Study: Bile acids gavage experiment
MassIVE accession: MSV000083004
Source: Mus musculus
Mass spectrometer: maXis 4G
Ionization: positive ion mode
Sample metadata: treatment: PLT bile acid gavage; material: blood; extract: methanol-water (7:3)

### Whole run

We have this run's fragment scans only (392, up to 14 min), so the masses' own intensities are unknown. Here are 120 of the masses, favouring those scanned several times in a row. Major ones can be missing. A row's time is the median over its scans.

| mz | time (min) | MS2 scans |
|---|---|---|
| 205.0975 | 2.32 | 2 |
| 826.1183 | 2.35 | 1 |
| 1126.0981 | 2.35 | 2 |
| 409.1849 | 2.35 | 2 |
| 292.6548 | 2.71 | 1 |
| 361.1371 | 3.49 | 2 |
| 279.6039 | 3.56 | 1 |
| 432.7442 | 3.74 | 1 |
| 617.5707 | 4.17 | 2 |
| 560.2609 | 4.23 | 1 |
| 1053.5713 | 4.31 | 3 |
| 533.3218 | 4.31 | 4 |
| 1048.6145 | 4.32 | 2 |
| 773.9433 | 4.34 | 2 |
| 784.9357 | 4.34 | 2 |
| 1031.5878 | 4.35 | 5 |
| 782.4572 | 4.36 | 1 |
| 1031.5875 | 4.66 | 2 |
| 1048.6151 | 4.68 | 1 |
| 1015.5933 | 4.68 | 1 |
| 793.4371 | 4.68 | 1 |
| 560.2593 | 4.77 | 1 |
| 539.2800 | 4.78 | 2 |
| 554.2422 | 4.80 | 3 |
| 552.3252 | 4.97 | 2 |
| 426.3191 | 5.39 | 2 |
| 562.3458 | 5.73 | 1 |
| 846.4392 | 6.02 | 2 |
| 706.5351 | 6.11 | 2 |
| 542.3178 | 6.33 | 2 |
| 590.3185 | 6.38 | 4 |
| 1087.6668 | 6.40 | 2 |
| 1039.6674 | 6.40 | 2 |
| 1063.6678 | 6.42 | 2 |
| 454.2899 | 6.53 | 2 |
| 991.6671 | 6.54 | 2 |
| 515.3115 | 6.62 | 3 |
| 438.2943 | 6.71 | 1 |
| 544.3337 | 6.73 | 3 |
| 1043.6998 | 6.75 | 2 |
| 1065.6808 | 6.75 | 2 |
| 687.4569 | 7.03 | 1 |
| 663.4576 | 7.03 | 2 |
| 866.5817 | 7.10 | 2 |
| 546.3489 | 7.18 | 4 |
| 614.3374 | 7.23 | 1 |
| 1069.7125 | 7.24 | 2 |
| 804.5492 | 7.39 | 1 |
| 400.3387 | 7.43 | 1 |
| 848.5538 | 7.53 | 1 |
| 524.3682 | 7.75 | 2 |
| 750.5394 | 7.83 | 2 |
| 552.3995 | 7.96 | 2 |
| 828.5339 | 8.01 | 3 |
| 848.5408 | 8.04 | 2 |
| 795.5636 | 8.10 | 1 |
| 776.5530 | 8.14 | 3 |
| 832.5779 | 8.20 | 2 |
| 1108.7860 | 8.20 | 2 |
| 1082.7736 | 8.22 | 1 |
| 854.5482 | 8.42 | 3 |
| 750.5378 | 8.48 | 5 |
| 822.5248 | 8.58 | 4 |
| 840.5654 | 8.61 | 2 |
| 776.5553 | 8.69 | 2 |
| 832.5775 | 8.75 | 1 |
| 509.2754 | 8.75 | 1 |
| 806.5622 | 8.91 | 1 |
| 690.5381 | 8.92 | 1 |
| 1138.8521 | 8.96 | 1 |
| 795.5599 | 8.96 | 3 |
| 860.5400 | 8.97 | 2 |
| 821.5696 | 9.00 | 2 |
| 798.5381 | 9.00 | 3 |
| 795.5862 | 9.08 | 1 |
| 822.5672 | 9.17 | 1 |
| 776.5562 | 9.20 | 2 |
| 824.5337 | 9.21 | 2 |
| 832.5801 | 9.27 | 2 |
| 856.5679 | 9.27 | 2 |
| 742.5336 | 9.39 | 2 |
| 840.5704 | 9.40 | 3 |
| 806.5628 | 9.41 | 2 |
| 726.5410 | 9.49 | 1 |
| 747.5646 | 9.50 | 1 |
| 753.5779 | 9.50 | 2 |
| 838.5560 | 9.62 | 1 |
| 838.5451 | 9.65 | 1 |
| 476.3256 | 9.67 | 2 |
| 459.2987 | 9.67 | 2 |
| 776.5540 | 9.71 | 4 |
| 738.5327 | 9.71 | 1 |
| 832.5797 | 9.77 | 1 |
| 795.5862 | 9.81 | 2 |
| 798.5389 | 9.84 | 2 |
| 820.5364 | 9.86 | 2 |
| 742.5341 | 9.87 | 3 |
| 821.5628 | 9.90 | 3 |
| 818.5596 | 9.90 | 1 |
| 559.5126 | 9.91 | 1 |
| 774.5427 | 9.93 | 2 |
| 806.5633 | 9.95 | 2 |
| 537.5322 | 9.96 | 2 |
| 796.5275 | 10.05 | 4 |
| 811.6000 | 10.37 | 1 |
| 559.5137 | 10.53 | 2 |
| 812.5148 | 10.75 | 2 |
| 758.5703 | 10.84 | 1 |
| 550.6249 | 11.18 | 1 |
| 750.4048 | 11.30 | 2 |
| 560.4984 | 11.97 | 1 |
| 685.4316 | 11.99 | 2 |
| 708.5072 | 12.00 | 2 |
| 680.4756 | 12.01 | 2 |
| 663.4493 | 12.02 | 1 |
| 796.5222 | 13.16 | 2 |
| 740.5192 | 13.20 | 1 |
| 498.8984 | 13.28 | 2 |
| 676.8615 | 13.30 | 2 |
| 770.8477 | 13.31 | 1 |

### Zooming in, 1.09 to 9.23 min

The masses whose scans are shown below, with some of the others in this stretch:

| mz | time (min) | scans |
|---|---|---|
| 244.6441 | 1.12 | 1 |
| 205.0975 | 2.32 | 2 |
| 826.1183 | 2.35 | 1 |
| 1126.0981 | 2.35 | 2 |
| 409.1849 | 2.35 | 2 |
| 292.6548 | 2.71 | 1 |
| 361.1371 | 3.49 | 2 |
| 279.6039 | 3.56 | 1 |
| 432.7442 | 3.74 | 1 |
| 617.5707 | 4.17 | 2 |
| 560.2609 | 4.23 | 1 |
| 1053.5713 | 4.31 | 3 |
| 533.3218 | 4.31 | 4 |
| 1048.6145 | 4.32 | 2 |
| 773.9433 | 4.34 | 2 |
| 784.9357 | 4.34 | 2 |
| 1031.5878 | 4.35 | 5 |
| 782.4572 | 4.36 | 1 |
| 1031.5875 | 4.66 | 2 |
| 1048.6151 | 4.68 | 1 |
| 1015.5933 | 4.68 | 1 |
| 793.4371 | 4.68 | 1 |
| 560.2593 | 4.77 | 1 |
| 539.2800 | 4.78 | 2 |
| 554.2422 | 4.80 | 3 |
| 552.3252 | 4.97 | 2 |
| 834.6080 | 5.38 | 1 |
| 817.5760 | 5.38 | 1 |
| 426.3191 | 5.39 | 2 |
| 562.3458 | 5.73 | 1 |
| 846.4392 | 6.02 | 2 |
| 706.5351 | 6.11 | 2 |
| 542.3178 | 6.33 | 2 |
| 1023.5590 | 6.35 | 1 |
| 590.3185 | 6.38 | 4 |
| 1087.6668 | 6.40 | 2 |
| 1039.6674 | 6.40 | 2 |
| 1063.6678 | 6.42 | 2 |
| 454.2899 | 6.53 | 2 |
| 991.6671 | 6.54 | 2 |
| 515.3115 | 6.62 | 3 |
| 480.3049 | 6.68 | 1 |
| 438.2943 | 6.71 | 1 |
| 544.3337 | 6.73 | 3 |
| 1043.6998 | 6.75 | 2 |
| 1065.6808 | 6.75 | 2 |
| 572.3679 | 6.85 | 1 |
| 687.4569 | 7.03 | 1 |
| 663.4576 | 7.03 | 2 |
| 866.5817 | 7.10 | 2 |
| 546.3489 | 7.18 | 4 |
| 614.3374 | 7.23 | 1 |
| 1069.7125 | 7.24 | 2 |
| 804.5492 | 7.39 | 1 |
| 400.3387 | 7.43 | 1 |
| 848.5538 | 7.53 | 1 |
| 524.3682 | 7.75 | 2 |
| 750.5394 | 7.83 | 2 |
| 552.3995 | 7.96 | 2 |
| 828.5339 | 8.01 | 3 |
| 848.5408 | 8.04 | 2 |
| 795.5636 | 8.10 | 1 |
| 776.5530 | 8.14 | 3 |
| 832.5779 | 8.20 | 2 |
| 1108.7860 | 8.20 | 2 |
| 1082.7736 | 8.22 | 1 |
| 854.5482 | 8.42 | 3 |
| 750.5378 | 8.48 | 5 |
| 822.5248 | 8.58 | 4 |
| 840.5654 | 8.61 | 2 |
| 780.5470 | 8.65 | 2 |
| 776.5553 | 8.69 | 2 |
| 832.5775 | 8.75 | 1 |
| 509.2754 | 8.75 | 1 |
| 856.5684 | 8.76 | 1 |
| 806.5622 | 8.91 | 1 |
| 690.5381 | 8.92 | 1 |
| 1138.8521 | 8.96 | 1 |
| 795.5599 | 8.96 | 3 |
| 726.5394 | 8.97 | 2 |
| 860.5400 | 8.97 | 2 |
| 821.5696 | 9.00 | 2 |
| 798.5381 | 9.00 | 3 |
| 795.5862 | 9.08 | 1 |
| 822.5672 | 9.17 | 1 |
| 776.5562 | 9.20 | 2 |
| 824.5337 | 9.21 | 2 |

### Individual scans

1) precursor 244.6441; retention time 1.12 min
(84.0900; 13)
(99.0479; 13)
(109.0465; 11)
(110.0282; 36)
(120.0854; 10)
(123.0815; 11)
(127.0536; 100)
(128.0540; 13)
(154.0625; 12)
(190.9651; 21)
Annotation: Unknown.

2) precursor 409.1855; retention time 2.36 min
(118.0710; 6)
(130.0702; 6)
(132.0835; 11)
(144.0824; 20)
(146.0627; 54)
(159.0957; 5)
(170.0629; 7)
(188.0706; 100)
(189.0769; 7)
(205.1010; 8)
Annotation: The ion is C22H25N4O4+. Confidence 0.99.
Peak formulas, by exact mass: 188.0706 C11H10NO2+; 205.1010 C16H13+

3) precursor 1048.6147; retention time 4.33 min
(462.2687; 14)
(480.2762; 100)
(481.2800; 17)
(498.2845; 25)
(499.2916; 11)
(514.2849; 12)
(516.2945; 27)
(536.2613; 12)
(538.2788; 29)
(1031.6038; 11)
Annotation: The ion is C52H94N3O14S2+. Another ion of the same compound would help confirm this. Confidence 0.98.

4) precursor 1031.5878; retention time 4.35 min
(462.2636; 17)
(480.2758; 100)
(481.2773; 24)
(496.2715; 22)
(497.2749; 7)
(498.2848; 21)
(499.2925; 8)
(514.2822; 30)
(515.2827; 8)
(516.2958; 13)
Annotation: The ion is C52H91N2O14S2+. Confidence 1.00. Likely class: Steroids and steroid derivatives.
Peak formulas, by exact mass: 462.2636 C29H36NO4+

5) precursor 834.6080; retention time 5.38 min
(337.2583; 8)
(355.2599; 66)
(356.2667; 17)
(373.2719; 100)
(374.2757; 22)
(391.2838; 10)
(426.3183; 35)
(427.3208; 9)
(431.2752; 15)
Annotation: The ion is C48H84NO10+. Confidence 0.97. Likely class: Steroids and steroid derivatives.
Peak formulas, by exact mass: 337.2583 C17H37O6+; 373.2719 C24H37O3+; 391.2838 C24H39O4+; 426.3183 C31H40N+; 431.2752 C33H35+

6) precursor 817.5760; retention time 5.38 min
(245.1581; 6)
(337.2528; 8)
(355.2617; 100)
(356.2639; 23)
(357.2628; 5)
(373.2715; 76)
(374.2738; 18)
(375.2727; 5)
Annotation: The ion is C48H81O10+. Confidence 1.00. Likely class: Steroids and steroid derivatives.
Peak formulas, by exact mass: 337.2528 C24H33O+; 355.2617 C24H35O2+; 357.2628 C20H37O5+; 373.2715 C24H37O3+; 375.2727 C20H39O6+

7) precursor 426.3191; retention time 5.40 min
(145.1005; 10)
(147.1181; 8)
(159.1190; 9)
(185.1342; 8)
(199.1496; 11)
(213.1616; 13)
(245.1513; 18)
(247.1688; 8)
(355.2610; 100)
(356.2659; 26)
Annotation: [M+NH4]+ of C24H40O5; probably cholic acid, CC(CCC(=O)O)C1CCC2C3C(O)CC4CC(O)CCC4(C)C3CC(O)C12C or a near isomer. Confidence 0.83. Likely class: Steroids and steroid derivatives. A better scan would help confirm this.
Peak formulas, by exact mass: 145.1005 C11H13+; 147.1181 C11H15+; 185.1342 C14H17+; 199.1496 C15H19+; 355.2610 C24H35O2+
Chance of each structure for C24H40O5 [M+NH4]+: 25% cholic acid, CC(CCC(=O)O)C1CCC2C3C(O)CC4CC(O)CCC4(C)C3CC(O)C12C; 10% avicholic acid, CC(CCC(=O)O)C1C(O)CC2C3C(O)CC4CC(O)CCC4(C)C3CCC21C; 7% CC(CCC(=O)O)C1CCC2C3C(O)CC4CC(O)CCC4(C)C3C(O)CC12C; 4% CC(C(=O)O)C(C)C1CCC2C3C(O)CC4CC(O)CCC4(C)C3CC(O)C12C; 54% not listed

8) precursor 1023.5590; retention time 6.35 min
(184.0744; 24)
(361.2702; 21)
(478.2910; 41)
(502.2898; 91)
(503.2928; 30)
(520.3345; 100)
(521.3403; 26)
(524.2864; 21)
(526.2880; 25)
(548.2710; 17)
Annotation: Ion formula probably C47H90N2NaO16P2+. Another ion of the same compound would help confirm this. Confidence 0.64.

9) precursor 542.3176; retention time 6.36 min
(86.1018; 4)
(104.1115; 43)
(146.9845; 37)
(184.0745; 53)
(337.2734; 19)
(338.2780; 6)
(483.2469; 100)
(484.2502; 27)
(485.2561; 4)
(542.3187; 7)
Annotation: Likely formula C26H50NO7P ([M+Na]+, ion C26H50NNaO7P+). Confidence 0.98. Likely class: Glycerophospholipids.
Peak formulas, by exact mass: 146.9845 C4H4O4P+; 483.2469 C23H41NaO7P+ (C3H9N lost); 542.3187 C26H50NNaO7P+ (precursor)

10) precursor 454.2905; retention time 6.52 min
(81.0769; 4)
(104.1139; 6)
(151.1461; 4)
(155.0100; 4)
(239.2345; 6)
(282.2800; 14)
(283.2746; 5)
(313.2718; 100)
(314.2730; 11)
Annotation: [M+H]+ of LPE 16:0, C21H44NO7P (rule-based lipid annotation).
Peak formulas, by exact mass: 155.0100 C3H8O5P+; 282.2800 C18H36NO+; 313.2718 C19H37O3+

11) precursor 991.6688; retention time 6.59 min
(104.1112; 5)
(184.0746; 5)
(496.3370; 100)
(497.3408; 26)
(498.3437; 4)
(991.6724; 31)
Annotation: The ion is C48H101N2O14P2+. Confidence 0.98. Likely class: Glycerophospholipids.

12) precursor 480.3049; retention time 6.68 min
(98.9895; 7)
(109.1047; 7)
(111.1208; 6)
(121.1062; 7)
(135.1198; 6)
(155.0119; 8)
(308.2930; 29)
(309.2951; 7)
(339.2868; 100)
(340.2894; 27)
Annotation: Lipid: LPE 18:1 (C23H46NO7P, [M+H]+).
Peak formulas, by exact mass: 308.2930 C20H38NO+

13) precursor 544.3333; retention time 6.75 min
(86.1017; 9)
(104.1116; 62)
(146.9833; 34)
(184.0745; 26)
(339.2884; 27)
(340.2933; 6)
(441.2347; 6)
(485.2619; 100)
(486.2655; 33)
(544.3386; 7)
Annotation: Likely formula C26H52NO7P ([M+Na]+, ion C26H52NNaO7P+). Confidence 0.97. Likely class: Glycerophospholipids.
Peak formulas, by exact mass: 146.9833 C4H4O4P+; 485.2619 C23H43NaO7P+ (C3H9N lost); 544.3386 C26H52NNaO7P+ (precursor)

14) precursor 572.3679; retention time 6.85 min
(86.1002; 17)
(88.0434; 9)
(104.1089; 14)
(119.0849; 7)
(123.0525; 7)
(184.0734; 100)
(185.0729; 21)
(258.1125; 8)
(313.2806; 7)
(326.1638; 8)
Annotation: [M+H]+ of LPC 22:4, C30H54NO7P. Confidence 0.93.
Peak formulas, by exact mass: 119.0849 C9H11+

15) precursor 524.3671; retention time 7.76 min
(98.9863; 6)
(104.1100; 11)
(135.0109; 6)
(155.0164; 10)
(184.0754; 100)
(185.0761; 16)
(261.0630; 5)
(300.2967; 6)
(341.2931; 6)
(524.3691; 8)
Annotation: The ion is C26H55NO7P+. Confidence 1.00. Likely class: Glycerophospholipids.

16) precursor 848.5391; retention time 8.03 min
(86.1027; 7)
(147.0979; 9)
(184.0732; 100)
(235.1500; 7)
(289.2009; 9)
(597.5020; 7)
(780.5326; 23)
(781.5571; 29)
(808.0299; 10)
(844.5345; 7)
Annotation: Tentatively the lipid PS 41:7 (C47H78NO10P, [M+H]+). Confidence 0.66.
Peak formulas, by exact mass: 235.1500 C18H19+; 289.2009 C15H29O5+

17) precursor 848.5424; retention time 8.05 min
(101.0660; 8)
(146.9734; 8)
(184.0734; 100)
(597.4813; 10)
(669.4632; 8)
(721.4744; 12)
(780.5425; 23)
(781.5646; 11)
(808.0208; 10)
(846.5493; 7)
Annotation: Ion formula probably C45H80NNaO10P+. Another ion of the same compound would help confirm this. Confidence 0.63.

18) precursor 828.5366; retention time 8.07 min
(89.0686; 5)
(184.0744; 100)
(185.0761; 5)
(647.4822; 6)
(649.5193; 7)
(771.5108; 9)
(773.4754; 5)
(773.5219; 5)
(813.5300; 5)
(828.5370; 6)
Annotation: Ion formula probably C44H79NO11P+. A better scan would help confirm this. Confidence 0.71.
Peak formulas, by exact mass: 647.4822 C39H68O5P+; 828.5370 C44H79NO11P+ (precursor)

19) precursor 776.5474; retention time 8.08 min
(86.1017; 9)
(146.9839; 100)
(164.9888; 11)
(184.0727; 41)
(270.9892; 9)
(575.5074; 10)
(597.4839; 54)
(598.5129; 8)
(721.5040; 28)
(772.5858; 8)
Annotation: Ion formula probably C45H79NO7P+. A better scan would help confirm this. Confidence 0.51.
Peak formulas, by exact mass: 146.9839 C4H4O4P+; 721.5040 C41H72NO7P+•

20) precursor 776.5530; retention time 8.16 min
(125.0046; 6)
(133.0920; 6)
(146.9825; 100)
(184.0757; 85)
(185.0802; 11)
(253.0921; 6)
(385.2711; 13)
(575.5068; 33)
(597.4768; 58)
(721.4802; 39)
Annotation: Ion formula probably C45H79NO7P+. Confidence 0.86. Likely class: Glycerophospholipids. A better scan would help confirm this.
Peak formulas, by exact mass: 385.2711 C18H42O6P+; 575.5068 C37H67O4+

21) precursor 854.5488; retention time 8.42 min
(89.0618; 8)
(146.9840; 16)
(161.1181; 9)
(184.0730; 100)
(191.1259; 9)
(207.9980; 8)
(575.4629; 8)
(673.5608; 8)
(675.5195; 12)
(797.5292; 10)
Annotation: Likely formula C46H80NO11P ([M+H]+, ion C46H81NO11P+). Confidence 0.76.
Peak formulas, by exact mass: 146.9840 C4H4O4P+; 161.1181 C8H17O3+; 575.4629 C36H64O3P+; 673.5608 C39H77O8+; 675.5195 C41H71O7+; 797.5292 C44H78O10P+ (C2H3NO lost)
Chance of each structure for C46H80NO11P [M+H]+: 5% CCC=CCC(O)C=CC1C2CC(OO2)C1CC=CCCCC(=O)OC(COC(=O)CCCCCCCC=CCCCCCCCC)COP(=O)([O-])OCC[N+](C)(C)C; 4% PC(18:4(6Z,9Z,12Z,15Z)/PGF1alpha), CCC=CCC=CCC=CCC=CCCCCC(=O)OCC(COP(=O)([O-])OCC[N+](C)(C)C)OC(=O)CCCCCCC1C(O)CC(O)C1C=CC(O)CCCCC; 91% not listed

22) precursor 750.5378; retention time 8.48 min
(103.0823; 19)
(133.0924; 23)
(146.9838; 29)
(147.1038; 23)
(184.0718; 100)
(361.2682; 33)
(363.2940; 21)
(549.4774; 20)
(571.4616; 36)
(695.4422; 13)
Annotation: Ion formula probably C43H77NO7P+. Confidence 0.76. Likely class: Glycerophospholipids.
Peak formulas, by exact mass: 146.9838 C4H4O4P+; 147.1038 C10H13N+•; 363.2940 C26H37N+•

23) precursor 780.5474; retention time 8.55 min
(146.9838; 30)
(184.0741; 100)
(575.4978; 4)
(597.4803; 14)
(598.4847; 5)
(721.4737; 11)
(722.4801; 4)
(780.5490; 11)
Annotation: Ion formula probably C42H80NNaO8P+. Confidence 0.62. Likely class: Glycerophospholipids.
Peak formulas, by exact mass: 146.9838 C4H4O4P+; 721.4737 C39H71NaO8P+ (C3H9N lost); 780.5490 C42H80NNaO8P+ (precursor)

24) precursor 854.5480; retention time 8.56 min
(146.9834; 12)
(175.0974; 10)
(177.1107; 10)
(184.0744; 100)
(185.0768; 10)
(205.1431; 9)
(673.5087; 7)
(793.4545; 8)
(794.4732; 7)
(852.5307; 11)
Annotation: [M+H]+ of C46H80NO11P; a weak lead is CCC=CCC=CCC=CCCCCCCCC(=O)OCC(COP(=O)([O-])OCC[N+](C)(C)C)OC(=O)CCCC=CCC1C(O)CC(O)C1C=CC(O)CCCCC or something close to it. Confidence 0.50.
Peak formulas, by exact mass: 146.9834 C4H4O4P+; 175.0974 C8H15O4+; 205.1431 C10H21O4+

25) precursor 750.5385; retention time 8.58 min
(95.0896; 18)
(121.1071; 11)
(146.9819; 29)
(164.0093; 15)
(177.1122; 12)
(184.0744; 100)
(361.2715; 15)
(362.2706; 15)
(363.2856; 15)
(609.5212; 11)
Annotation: Ion formula probably C43H77NO7P+. Confidence 0.76.
Peak formulas, by exact mass: 361.2715 C23H37O3+; 362.2706 C22H36NO3+

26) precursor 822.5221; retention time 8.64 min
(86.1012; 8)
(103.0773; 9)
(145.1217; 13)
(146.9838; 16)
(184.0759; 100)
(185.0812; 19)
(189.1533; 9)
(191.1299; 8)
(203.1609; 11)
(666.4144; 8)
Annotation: Likely formula C45H76NO10P ([M+H]+, ion C45H77NO10P+). Confidence 0.76. Likely class: Glycerophospholipids.
Peak formulas, by exact mass: 145.1217 C8H17O2+; 146.9838 C4H4O4P+; 666.4144 C36H61NO8P+

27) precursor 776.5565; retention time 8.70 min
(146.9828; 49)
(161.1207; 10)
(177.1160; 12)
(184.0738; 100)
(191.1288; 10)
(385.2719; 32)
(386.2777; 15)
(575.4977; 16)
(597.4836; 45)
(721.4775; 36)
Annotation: Ion formula probably C45H79NO7P+. Confidence 0.53.
Peak formulas, by exact mass: 161.1207 C11H15N+•; 177.1160 C11H15NO+•; 191.1288 C9H19O4+

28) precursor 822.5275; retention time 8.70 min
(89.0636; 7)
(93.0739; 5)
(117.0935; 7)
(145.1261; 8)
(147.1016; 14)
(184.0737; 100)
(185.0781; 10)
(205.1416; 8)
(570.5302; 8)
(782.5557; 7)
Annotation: Tentatively the lipid PS 39:6 (C45H76NO10P, [M+H]+). A better scan would help confirm this. Confidence 0.68.
Peak formulas, by exact mass: 147.1016 C7H15O3+

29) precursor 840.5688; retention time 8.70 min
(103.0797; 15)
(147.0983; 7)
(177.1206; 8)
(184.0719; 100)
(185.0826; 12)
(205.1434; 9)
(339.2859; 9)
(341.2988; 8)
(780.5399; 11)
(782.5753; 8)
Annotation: Tentatively the lipid PS 40:4 (C46H82NO10P, [M+H]+). Confidence 0.66.
Peak formulas, by exact mass: 205.1434 C10H21O4+

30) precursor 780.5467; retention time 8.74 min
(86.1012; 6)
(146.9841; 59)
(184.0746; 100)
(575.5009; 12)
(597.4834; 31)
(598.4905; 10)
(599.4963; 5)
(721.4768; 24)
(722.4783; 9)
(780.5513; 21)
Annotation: Ion formula probably C42H80NNaO8P+. Confidence 0.62. Likely class: Glycerophospholipids.
Peak formulas, by exact mass: 146.9841 C4H4O4P+; 598.4905 C33H70NNaO4P+; 721.4768 C39H71NaO8P+ (C3H9N lost); 780.5513 C42H80NNaO8P+ (precursor)

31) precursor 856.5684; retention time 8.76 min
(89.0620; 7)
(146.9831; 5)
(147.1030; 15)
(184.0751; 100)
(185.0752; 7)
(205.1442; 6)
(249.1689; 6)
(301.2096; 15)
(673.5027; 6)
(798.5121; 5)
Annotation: Ion formula probably C46H83NO11P+. Confidence 0.61.
Peak formulas, by exact mass: 147.1030 C7H15O3+; 205.1442 C10H21O4+; 249.1689 C12H25O5+

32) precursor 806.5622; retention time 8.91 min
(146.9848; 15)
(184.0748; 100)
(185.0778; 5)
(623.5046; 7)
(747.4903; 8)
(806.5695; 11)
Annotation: Likely formula C46H80NO8P ([M+H]+, ion C46H81NO8P+). Confidence 0.94. Likely class: Glycerophospholipids.
Peak formulas, by exact mass: 146.9848 C4H4O4P+; 806.5695 C46H81NO8P+ (precursor)

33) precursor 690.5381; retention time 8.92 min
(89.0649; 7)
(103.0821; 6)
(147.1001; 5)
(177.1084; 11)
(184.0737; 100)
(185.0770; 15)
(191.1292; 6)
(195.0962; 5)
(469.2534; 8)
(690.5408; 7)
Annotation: Level 3: PC O-30:1 | C38H76NO7P | [M+H]+. Only the total of carbons and double bonds is known.
Peak formulas, by exact mass: 191.1292 C9H19O4+; 690.5408 C38H77NO7P+ (precursor)

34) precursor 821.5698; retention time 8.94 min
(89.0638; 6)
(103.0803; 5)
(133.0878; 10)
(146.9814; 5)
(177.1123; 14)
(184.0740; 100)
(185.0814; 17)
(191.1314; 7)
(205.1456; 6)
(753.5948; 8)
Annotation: Ion formula probably C46H82N2O8P+. Another ion of the same compound would help confirm this. Confidence 0.62.
Peak formulas, by exact mass: 185.0814 C9H13O4+

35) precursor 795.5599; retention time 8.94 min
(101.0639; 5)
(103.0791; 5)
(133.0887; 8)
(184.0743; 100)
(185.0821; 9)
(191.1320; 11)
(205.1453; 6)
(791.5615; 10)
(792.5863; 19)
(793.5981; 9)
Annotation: Likely formula C44H76NO8P ([M+NH4]+, ion C44H80N2O8P+). Confidence 0.76.
Peak formulas, by exact mass: 185.0821 C9H13O4+

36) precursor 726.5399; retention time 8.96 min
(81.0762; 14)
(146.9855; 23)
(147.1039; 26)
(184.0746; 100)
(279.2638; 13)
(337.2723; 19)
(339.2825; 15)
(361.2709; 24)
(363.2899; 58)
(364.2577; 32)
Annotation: Ion formula probably C41H77NO7P+. Confidence 0.72. Likely class: Glycerophospholipids.
Peak formulas, by exact mass: 146.9855 C4H4O4P+; 337.2723 C21H37O3+; 363.2899 C23H39O3+

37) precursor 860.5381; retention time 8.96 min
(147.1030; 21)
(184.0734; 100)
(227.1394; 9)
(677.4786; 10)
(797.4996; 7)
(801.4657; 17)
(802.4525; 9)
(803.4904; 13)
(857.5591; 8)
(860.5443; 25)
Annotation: Tentatively the lipid PC 40:9;O2 (C48H78NO10P, [M+H]+). Confidence 0.63.
Peak formulas, by exact mass: 147.1030 C7H15O3+; 227.1394 C9H24O4P+; 801.4657 C45H70O10P+ (C3H9N lost); 803.4904 C45H72O10P+ (C3H7N lost); 860.5443 C48H79NO10P+ (precursor)

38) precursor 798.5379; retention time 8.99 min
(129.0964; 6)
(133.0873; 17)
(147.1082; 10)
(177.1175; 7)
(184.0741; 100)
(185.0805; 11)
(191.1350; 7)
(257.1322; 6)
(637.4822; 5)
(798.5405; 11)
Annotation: Ion formula probably C47H77NO7P+.

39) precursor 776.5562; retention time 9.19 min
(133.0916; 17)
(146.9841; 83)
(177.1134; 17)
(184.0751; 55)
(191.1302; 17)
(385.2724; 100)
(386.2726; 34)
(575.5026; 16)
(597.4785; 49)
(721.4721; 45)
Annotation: The ion is C45H79NO7P+. Confidence 0.97. Likely class: Glycerophospholipids.
Peak formulas, by exact mass: 146.9841 C4H4O4P+; 191.1302 C12H17NO+•; 575.5026 C37H67O4+

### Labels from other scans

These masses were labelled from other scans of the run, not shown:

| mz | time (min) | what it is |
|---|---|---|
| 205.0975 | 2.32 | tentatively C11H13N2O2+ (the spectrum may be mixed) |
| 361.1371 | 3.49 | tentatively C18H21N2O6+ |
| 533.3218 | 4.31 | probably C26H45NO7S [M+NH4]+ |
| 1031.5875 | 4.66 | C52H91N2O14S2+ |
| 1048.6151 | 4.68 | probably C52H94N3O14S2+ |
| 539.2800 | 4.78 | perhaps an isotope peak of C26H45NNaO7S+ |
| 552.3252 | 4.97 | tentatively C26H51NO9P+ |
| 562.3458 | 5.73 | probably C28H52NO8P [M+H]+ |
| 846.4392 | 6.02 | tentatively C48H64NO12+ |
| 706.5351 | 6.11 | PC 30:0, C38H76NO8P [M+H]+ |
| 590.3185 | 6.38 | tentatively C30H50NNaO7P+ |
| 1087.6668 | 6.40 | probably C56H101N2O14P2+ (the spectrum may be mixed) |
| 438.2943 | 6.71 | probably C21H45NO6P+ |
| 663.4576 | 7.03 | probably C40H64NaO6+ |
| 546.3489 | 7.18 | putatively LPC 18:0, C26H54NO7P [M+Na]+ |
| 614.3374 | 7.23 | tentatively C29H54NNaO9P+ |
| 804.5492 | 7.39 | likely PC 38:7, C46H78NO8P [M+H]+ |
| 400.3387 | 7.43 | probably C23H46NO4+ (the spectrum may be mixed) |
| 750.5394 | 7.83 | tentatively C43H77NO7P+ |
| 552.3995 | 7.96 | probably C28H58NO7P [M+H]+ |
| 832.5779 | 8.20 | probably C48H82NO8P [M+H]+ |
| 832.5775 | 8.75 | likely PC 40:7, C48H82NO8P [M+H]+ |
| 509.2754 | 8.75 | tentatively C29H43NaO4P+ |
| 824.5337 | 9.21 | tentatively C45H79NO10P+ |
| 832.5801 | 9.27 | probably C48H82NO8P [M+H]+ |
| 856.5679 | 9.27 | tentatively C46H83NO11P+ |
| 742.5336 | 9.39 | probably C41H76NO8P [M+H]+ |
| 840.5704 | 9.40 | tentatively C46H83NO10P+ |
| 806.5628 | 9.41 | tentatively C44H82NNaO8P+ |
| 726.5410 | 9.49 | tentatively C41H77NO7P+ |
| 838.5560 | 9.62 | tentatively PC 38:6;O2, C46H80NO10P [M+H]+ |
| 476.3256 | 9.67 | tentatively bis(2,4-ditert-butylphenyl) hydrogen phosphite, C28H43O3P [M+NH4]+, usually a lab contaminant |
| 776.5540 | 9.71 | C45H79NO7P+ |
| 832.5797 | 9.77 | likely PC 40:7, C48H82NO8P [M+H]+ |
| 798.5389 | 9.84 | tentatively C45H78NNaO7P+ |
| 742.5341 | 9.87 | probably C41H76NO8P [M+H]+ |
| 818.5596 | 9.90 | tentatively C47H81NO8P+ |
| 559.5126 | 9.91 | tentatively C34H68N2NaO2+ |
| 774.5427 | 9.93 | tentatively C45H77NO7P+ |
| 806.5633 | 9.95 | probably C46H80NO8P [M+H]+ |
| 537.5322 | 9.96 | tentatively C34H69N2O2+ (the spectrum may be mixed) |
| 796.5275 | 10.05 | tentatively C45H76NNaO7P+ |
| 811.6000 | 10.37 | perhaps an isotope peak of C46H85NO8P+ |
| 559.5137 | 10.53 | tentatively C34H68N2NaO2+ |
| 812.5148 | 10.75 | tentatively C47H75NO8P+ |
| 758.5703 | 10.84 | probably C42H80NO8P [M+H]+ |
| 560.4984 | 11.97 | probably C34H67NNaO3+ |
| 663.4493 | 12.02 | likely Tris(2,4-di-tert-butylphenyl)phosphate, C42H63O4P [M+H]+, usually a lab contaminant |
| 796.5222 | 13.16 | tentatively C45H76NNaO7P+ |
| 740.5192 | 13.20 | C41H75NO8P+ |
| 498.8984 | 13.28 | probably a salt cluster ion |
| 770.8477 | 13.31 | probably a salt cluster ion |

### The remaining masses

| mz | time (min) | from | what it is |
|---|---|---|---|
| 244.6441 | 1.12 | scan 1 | unknown |
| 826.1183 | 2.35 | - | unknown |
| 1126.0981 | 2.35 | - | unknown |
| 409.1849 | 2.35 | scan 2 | C22H25N4O4+ |
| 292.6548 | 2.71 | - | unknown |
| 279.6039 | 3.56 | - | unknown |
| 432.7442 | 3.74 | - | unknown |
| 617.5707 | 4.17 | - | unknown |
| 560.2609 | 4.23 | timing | probably [M+2Na-H]+ of the molecule that gives 533.3218 (C26H45NO7S) |
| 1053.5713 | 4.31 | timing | probably [2M+Na]+ of the molecule that gives 533.3218 (C26H45NO7S) |
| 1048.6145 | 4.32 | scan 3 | probably C52H94N3O14S2+ |
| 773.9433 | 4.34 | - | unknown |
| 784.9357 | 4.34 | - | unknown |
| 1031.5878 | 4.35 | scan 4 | C52H91N2O14S2+ |
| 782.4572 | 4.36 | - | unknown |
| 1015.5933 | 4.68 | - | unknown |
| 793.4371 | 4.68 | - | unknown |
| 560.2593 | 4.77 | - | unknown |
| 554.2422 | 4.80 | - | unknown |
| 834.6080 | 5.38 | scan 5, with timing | probably [2M+NH4]+ of the molecule that gives 426.3191 (likely cholic acid or an isomer) |
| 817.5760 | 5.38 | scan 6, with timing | probably [2M+H]+ of the molecule that gives 426.3191 (likely cholic acid or an isomer) |
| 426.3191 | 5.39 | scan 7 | likely cholic acid or an isomer, C24H40O5 [M+NH4]+ |
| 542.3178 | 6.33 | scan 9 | probably C26H50NO7P [M+Na]+ |
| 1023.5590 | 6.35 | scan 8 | tentatively C47H90N2NaO16P2+ |
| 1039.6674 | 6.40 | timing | probably [2M+H]+ of the molecule that gives 542.3178 (C26H50NO7P) |
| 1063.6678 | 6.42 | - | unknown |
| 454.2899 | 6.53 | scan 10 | LPE 16:0, C21H44NO7P [M+H]+ |
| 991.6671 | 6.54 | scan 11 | C48H101N2O14P2+ |
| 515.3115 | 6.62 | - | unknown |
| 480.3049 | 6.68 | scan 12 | LPE 18:1, C23H46NO7P [M+H]+ |
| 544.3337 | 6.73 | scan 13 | probably C26H52NO7P [M+Na]+ |
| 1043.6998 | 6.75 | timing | probably [2M+H]+ of the molecule that gives 544.3337 (C26H52NO7P) |
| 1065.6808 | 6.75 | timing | probably [2M+Na]+ of the molecule that gives 544.3337 (C26H52NO7P) |
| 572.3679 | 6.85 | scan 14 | LPC 22:4, C30H54NO7P [M+H]+ |
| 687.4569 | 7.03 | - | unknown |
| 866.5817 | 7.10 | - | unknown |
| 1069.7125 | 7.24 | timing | probably [2M+Na]+ of the molecule that gives 546.3489 (putatively LPC 18:0) |
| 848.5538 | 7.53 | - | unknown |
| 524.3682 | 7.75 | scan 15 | C26H55NO7P+ |
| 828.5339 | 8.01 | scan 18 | tentatively C44H79NO11P+ |
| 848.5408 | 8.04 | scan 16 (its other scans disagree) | tentatively PS 41:7, C47H78NO10P [M+H]+ |
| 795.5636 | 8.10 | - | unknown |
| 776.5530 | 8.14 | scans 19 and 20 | tentatively C45H79NO7P+ |
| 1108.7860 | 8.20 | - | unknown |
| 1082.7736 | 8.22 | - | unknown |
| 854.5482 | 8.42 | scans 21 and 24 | tentatively CCC=CCC=CCC=CCCCCCCCC(=O)OCC(COP(=O)([O-])OCC[N+](C)(C)C)OC(=O)CCCC=CCC1C(O)CC(O)C1C=CC(O)CCCCC or an isomer, C46H80NO11P [M+H]+ |
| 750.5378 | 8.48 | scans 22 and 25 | tentatively C43H77NO7P+ |
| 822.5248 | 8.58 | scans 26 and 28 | tentatively PS 39:6, C45H76NO10P [M+H]+ |
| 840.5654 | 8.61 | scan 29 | tentatively PS 40:4, C46H82NO10P [M+H]+ |
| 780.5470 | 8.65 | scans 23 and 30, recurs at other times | tentatively C42H80NNaO8P+ (perhaps background, or a peak's tail) |
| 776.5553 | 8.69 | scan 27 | tentatively C45H79NO7P+ |
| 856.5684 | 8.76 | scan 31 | tentatively C46H83NO11P+ |
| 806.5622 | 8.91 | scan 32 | probably C46H80NO8P [M+H]+ |
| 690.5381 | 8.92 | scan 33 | PC O-30:1, C38H76NO7P [M+H]+ |
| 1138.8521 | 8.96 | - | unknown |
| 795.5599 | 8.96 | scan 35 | probably C44H76NO8P [M+NH4]+ |
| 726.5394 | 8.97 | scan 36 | tentatively C41H77NO7P+ |
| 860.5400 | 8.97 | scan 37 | tentatively PC 40:9;O2, C48H78NO10P [M+H]+ |
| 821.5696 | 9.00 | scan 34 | tentatively C46H82N2O8P+ |
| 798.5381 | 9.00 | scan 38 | tentatively C47H77NO7P+ |
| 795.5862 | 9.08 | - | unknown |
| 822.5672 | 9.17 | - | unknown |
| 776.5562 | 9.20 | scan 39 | C45H79NO7P+ |
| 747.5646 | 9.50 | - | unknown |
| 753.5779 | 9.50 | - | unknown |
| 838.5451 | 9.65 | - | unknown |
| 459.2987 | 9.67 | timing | probably [M+H]+ of the molecule that gives 476.3256 (C28H43O3P), usually a lab contaminant |
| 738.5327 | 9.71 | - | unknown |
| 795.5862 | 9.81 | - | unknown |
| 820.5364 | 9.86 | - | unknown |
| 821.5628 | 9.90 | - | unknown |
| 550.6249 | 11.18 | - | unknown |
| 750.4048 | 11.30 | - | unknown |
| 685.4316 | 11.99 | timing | probably [M+Na]+ of the molecule that gives 663.4493 (likely Tris(2,4-di-tert-butylphenyl)phosphate), usually a lab contaminant |
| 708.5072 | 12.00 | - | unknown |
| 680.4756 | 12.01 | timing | probably [M+NH4]+ of the molecule that gives 663.4493 (likely Tris(2,4-di-tert-butylphenyl)phosphate), usually a lab contaminant |
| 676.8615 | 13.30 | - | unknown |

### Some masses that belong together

- At 4.31 min, 3 masses probably come from one molecule, C26H45NO7S: 533.3218 [M+NH4]+, 560.2609 [M+2Na-H]+ and 1053.5713 [2M+Na]+.
- At 5.39 min, 3 masses probably come from one molecule, likely cholic acid or an isomer (C24H40O5): 426.3191 [M+NH4]+, 817.5760 [2M+H]+ and 834.6080 [2M+NH4]+.
- At 6.33 min, 2 masses probably come from one molecule, C26H50NO7P: 542.3178 [M+Na]+ and 1039.6674 [2M+H]+.
- At 6.73 min, 3 masses probably come from one molecule, C26H52NO7P: 544.3337 [M+Na]+, 1043.6998 [2M+H]+ and 1065.6808 [2M+Na]+.
- At 7.18 min, 2 masses probably come from one molecule, putatively LPC 18:0 (C26H54NO7P): 546.3489 [M+Na]+ and 1069.7125 [2M+Na]+.
- At 9.67 min, 2 masses probably come from one molecule, tentatively bis(2,4-ditert-butylphenyl) hydrogen phosphite (C28H43O3P), usually a lab contaminant: 476.3256 [M+NH4]+ and 459.2987 [M+H]+.
- At 12.02 min, 3 masses probably come from one molecule, likely Tris(2,4-di-tert-butylphenyl)phosphate (C42H63O4P), usually a lab contaminant: 663.4493 [M+H]+, 685.4316 [M+Na]+ and 680.4756 [M+NH4]+.